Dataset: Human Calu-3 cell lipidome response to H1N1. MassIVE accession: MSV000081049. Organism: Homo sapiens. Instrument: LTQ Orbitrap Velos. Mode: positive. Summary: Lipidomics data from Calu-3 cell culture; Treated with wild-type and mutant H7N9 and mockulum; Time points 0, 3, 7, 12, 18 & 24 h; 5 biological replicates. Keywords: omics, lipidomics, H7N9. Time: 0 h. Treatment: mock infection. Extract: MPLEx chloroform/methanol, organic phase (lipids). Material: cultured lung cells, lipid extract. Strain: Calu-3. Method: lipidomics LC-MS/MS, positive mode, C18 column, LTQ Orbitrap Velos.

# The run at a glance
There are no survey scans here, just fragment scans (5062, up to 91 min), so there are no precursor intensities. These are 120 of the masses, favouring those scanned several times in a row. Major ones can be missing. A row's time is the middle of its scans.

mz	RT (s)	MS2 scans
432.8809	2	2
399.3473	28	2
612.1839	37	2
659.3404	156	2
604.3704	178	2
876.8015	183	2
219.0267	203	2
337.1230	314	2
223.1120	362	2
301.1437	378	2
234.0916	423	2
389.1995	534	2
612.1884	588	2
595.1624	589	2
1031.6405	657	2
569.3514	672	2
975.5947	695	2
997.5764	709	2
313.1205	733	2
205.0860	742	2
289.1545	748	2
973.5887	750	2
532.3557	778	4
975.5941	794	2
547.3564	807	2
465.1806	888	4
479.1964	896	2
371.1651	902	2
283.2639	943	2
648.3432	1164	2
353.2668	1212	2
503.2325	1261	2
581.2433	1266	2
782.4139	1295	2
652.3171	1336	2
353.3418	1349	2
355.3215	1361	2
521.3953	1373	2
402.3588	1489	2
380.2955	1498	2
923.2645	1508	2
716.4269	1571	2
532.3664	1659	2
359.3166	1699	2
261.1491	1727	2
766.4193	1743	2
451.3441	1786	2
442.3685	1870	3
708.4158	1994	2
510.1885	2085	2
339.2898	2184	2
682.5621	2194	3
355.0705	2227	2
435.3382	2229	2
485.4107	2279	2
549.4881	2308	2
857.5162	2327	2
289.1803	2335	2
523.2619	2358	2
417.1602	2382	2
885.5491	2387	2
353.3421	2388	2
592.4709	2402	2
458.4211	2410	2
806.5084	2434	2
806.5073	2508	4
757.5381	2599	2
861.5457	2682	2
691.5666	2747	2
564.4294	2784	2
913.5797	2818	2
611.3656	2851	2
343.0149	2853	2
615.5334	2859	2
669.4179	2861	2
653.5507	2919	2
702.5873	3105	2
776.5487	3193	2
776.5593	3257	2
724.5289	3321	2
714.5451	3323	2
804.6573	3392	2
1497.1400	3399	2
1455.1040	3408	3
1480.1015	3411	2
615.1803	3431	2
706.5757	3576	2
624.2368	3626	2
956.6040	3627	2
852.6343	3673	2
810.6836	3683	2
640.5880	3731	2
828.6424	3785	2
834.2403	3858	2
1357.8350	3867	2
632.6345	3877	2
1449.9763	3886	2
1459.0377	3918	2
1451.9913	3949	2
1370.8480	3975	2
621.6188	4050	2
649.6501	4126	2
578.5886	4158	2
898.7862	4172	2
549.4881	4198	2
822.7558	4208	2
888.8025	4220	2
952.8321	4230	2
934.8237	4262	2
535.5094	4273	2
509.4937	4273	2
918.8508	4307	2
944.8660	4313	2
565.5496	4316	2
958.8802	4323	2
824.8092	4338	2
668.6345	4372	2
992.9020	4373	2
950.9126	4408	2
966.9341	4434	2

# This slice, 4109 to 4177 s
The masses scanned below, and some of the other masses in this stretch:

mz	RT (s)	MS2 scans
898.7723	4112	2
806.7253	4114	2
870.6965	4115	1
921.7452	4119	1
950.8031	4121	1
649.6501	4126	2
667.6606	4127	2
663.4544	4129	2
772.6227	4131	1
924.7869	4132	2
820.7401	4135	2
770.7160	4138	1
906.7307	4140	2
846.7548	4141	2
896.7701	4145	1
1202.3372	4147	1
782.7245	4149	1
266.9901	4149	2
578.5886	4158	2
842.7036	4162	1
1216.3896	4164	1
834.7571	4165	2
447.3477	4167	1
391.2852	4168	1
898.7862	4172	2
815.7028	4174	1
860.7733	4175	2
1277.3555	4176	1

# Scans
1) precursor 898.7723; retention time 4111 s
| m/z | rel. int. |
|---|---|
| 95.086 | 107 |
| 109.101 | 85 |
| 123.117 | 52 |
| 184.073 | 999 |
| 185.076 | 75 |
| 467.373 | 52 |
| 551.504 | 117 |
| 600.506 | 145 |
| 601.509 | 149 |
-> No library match. No formula scored well. By mass alone: 123.117 C9H15+, 109.101 C8H13+, 95.086 C7H11+.

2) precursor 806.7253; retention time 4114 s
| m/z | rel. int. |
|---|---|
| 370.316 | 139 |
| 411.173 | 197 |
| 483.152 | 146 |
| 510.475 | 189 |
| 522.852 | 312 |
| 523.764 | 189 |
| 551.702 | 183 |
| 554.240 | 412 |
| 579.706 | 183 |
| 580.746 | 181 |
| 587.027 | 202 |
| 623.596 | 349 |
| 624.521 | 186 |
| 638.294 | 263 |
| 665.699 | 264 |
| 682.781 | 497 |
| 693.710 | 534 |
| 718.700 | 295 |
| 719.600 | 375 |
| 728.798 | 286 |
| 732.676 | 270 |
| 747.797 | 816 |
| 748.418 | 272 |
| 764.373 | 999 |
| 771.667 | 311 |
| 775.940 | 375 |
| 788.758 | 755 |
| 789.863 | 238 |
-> Best ion formula, uncertain: C50H96NO6+.

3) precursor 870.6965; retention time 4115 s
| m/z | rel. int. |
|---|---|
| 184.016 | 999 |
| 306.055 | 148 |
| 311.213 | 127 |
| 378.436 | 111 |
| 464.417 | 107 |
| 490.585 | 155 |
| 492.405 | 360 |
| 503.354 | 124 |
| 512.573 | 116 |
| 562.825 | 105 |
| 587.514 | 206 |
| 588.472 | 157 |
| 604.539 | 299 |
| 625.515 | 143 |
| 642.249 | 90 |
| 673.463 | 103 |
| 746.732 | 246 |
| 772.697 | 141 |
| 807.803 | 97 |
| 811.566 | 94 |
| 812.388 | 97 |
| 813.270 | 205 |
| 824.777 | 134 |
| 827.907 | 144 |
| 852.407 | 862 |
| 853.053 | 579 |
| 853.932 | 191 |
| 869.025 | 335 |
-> A weak lead: PC 42:2, C50H97NO8P, [M]+.

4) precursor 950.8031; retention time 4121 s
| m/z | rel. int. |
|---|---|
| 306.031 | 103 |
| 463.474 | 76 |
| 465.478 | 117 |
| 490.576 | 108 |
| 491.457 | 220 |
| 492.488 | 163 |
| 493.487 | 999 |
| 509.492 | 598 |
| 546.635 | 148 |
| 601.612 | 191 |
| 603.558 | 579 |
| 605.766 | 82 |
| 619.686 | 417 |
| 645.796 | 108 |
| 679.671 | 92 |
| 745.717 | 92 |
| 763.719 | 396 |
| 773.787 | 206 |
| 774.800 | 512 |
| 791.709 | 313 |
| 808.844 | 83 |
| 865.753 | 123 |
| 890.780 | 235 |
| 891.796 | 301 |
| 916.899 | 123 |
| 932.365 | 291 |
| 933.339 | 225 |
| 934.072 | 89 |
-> Best ion formula, uncertain: C57H108NO9+. A better scan would help confirm this.
Peak assignments: m/z 890.780 C55H104NO7+ (C2H4O2 lost); m/z 774.800 C56H102+•; m/z 773.787 C56H101+; m/z 763.719 C49H95O5+; m/z 509.492 C33H65O3+

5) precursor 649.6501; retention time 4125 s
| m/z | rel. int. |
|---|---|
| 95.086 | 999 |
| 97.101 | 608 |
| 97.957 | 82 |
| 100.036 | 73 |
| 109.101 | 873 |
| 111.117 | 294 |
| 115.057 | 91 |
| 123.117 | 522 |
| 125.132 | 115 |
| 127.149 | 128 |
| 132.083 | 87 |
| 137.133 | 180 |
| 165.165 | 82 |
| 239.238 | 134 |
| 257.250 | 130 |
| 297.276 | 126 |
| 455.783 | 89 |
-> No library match. Candidate ion formulas, none certain: C43H85O3+, score 0.87. The first would be C43H84O3 as [M+H]+. If C43H85O3+: assigned ions: 165.165 C12H21+, 137.133 C10H17+, 127.149 C9H19+, 125.132 C9H17+, 123.117 C9H15+, 111.117 C8H15+, 109.101 C8H13+, 97.101 C7H13+, 95.086 C7H11+.

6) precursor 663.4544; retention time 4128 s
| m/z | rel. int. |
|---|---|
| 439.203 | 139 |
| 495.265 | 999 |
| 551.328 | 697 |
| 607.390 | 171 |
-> Likely Tris(2,4-di-tert-butylphenyl)phosphate, CC(C)(C)c1ccc(OP(=O)(Oc2ccc(C(C)(C)C)cc2C(C)(C)C)Oc2ccc(C(C)(C)C)cc2C(C)(C)C)c(C(C)(C)C)c1 (C42H63O4P, [M+H]+). Likely class: Organic phosphoric acids and derivatives.
Peak assignments: m/z 607.390 C38H56O4P+ (C4H8 lost); m/z 551.328 C34H48O4P+; m/z 495.265 C30H40O4P+; m/z 439.203 C26H32O4P+
Ranked candidates for C42H63O4P [M+H]+: 80% Tris(2,4-di-tert-butylphenyl)phosphate, CC(C)(C)c1ccc(OP(=O)(Oc2ccc(C(C)(C)C)cc2C(C)(C)C)Oc2ccc(C(C)(C)C)cc2C(C)(C)C)c(C(C)(C)C)c1; 4% tris(3,5-ditert-butylphenyl) phosphate, CC(C)(C)c1cc(OP(=O)(Oc2cc(C(C)(C)C)cc(C(C)(C)C)c2)Oc2cc(C(C)(C)C)cc(C(C)(C)C)c2)cc(C(C)(C)C)c1; 16% something else

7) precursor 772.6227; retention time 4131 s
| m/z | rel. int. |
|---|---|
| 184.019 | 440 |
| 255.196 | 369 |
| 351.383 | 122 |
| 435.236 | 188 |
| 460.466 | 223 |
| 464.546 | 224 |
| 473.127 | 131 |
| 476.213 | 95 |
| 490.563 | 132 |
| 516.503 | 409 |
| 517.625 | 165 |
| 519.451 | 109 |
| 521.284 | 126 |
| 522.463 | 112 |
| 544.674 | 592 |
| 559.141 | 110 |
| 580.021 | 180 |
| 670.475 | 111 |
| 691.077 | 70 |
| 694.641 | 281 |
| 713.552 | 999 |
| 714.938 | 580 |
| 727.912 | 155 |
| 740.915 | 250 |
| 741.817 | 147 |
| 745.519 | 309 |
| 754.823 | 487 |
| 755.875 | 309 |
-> Best ion formula, uncertain: C44H87NO7P+.

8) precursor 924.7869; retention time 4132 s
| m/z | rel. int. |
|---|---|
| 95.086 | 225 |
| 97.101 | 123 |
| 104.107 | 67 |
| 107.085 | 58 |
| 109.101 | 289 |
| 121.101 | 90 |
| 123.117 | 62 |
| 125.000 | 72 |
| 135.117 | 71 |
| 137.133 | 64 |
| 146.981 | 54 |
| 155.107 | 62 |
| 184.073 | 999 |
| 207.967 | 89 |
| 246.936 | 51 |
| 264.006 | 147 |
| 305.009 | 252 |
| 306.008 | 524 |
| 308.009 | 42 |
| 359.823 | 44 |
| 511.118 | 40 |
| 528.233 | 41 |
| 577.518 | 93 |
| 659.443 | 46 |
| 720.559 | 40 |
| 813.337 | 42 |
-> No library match. No formula scored well. By mass alone: 155.107 C9H15O2+, 137.133 C10H17+, 135.117 C10H15+, 123.117 C9H15+, 121.101 C9H13+, 109.101 C8H13+, 107.085 C8H11+, 104.107 C5H14NO+, 97.101 C7H13+, 95.086 C7H11+.

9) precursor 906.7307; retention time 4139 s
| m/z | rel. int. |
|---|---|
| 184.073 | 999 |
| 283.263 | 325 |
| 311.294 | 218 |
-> Best ion formula, uncertain: C54H101NO7P+.
Peak assignments: m/z 311.294 C20H39O2+; m/z 283.263 C18H35O2+; m/z 184.073 C5H15NO4P+

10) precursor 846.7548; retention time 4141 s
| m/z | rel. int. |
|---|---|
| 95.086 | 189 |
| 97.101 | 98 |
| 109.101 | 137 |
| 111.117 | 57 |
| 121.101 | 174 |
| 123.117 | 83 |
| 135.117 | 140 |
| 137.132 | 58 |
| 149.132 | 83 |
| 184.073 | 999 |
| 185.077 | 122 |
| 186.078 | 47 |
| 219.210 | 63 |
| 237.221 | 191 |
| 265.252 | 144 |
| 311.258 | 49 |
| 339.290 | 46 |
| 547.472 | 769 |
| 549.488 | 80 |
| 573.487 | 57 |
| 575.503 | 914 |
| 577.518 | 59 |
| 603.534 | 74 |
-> [M+NH4]+ of TG 50:3, C53H96O6 (rule-based lipid annotation).
Peak assignments: m/z 603.534 C39H71O4+; m/z 577.518 C37H69O4+; m/z 575.503 C37H67O4+; m/z 573.487 C37H65O4+; m/z 549.488 C35H65O4+; m/z 547.472 C35H63O4+; m/z 339.290 C21H39O3+; m/z 311.258 C19H35O3+; m/z 265.252 C18H33O+; m/z 237.221 C16H29O+; m/z 219.210 C16H27+; m/z 149.132 C11H17+; m/z 137.132 C10H17+; m/z 135.117 C10H15+; m/z 123.117 C9H15+; m/z 121.101 C9H13+; m/z 111.117 C8H15+; m/z 109.101 C8H13+; m/z 97.101 C7H13+; m/z 95.086 C7H11+

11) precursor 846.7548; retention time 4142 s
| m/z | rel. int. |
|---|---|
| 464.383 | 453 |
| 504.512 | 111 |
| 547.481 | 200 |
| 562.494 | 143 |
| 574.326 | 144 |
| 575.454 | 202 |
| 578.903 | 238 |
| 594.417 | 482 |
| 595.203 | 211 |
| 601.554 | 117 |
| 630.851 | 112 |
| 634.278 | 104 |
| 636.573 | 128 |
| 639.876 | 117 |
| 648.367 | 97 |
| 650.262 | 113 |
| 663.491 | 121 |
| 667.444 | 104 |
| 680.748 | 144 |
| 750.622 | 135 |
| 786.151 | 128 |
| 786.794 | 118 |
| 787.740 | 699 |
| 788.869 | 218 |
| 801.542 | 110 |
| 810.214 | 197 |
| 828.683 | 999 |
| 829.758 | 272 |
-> Best ion formula, uncertain: C53H100NO6+.

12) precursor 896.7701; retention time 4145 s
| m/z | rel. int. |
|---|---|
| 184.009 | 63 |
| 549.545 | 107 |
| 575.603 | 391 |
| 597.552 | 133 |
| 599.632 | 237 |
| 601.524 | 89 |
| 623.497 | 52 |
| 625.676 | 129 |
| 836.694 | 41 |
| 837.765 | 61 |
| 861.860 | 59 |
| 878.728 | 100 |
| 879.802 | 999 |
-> Best ion formula, uncertain: C57H102NO6+.

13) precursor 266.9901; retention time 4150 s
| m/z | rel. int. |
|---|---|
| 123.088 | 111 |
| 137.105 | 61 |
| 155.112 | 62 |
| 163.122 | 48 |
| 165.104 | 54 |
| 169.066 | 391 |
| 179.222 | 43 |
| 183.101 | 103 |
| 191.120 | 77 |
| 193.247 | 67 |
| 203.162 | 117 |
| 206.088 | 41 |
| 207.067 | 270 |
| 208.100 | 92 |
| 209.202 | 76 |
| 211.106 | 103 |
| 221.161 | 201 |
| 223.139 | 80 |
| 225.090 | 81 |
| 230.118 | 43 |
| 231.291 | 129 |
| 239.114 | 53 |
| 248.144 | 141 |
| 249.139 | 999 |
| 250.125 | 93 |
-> Likely inorganic or metal-containing ion. A better scan would help confirm this.

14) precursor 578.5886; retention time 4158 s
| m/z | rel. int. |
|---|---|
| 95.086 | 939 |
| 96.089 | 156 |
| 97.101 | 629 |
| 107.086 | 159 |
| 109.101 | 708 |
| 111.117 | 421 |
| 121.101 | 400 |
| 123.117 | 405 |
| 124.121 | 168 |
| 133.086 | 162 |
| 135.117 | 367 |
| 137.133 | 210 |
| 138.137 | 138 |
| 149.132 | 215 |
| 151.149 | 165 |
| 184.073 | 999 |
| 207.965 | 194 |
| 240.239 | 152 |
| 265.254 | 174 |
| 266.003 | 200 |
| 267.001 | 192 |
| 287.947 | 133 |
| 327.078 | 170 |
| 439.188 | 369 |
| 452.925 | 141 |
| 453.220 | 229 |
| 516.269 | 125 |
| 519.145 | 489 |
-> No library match. No formula scored well. By mass alone: 151.149 C11H19+, 149.132 C11H17+, 137.133 C10H17+, 135.117 C10H15+, 133.086 C6H13O3+, 123.117 C9H15+, 121.101 C9H13+, 111.117 C8H15+, 109.101 C8H13+, 107.086 C8H11+, 97.101 C7H13+, 95.086 C7H11+.

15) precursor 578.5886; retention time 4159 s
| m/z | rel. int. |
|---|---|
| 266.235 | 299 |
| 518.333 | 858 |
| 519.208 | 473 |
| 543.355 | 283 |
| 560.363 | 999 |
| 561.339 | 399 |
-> Best ion formula, uncertain: C38H76NO2+.

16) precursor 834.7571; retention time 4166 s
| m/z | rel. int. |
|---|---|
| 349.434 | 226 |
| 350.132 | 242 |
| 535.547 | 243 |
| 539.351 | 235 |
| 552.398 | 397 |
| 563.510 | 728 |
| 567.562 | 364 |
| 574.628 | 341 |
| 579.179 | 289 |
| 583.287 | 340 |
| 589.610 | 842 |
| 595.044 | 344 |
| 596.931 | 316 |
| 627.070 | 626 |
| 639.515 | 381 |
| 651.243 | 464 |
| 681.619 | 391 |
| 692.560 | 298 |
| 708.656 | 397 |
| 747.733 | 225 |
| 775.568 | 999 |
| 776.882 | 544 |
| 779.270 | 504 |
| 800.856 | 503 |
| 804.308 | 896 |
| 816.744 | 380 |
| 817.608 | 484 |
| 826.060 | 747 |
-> Best ion formula, uncertain: C52H100NO6+.

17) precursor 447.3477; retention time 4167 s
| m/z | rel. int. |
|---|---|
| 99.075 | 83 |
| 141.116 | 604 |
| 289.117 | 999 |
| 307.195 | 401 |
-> Best ion formula, uncertain: C28H47O4+. Some main peaks are unassigned, so the spectrum may be mixed.

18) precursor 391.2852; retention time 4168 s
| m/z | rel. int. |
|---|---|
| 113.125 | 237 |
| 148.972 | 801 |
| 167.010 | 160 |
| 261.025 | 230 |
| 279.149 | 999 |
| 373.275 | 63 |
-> Best ion formula, uncertain: C24H39O4+. A better scan would help confirm this. Some main peaks are unassigned, so the spectrum may be mixed.

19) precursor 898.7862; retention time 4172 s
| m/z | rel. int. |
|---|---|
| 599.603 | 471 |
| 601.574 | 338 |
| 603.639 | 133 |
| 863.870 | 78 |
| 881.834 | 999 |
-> Best ion formula, uncertain: C57H104NO6+. A better scan would help confirm this. Some main peaks are unassigned, so the spectrum may be mixed.

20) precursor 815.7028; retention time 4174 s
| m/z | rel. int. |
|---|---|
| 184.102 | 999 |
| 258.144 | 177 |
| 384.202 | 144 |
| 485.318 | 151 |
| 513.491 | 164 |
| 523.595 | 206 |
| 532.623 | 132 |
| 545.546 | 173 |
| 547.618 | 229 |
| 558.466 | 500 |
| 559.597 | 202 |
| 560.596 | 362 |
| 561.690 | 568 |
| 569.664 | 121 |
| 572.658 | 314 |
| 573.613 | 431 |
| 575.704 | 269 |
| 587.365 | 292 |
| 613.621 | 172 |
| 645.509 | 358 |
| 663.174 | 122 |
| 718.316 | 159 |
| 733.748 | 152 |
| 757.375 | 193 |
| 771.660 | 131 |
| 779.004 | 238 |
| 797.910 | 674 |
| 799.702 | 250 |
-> Best ion formula, uncertain: C47H96N2O6P+. A better scan would help confirm this.

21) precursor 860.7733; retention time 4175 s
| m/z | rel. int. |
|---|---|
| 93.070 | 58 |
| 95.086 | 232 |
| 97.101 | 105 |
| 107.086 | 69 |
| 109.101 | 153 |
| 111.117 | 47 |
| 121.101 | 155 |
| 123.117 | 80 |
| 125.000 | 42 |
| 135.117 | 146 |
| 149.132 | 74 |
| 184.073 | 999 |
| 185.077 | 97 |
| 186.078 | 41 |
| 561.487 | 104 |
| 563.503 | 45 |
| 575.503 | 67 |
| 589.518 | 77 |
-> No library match. No formula scored well. By mass alone: 149.132 C11H17+, 135.117 C10H15+, 123.117 C9H15+, 121.101 C9H13+, 109.101 C8H13+, 107.086 C8H11+, 97.101 C7H13+, 95.086 C7H11+, 93.070 C7H9+.

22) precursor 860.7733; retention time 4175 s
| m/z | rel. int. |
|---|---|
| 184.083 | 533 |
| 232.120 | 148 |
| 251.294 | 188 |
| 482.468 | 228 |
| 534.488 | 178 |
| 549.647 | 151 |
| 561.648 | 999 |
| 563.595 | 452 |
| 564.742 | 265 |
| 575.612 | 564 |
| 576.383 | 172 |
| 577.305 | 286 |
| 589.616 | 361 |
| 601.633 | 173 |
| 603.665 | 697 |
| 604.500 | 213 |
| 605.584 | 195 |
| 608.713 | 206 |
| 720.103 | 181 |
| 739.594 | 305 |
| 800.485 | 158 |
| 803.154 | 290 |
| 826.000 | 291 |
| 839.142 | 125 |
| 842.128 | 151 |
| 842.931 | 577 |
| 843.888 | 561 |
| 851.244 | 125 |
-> The ion is C54H102NO6+. A better scan would help confirm this.

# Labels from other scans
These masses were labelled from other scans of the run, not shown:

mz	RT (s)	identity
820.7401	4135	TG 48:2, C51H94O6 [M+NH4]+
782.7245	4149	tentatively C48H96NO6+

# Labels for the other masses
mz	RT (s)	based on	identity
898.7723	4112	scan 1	unassigned
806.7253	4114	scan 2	tentatively C50H96NO6+
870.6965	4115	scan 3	tentatively PC 42:2, C50H97NO8P [M]+
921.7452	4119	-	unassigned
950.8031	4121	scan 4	tentatively C57H108NO9+
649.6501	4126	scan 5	unassigned
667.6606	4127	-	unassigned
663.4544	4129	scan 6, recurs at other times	likely Tris(2,4-di-tert-butylphenyl)phosphate, C42H63O4P [M+H]+, usually a lab contaminant (perhaps background, or a peak's tail)
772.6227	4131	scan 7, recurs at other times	tentatively C44H87NO7P+ (perhaps background, or a peak's tail)
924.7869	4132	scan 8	unassigned
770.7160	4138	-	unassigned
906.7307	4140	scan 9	tentatively C54H101NO7P+
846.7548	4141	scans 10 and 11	TG 50:3, C53H96O6 [M+NH4]+
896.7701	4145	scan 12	tentatively C57H102NO6+
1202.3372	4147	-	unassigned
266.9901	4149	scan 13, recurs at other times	probably an inorganic or metal-containing ion (perhaps background, or a peak's tail)
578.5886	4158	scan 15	tentatively C38H76NO2+
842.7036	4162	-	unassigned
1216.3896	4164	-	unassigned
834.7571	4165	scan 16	tentatively C52H100NO6+
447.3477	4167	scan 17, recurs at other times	tentatively C28H47O4+ (the spectrum may be mixed) (perhaps background, or a peak's tail)
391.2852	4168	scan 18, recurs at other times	tentatively C24H39O4+ (the spectrum may be mixed) (perhaps background, or a peak's tail)
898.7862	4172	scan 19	tentatively C57H104NO6+ (the spectrum may be mixed)
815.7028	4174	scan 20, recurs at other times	tentatively C47H96N2O6P+ (perhaps background, or a peak's tail)
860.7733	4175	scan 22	probably C54H102NO6+
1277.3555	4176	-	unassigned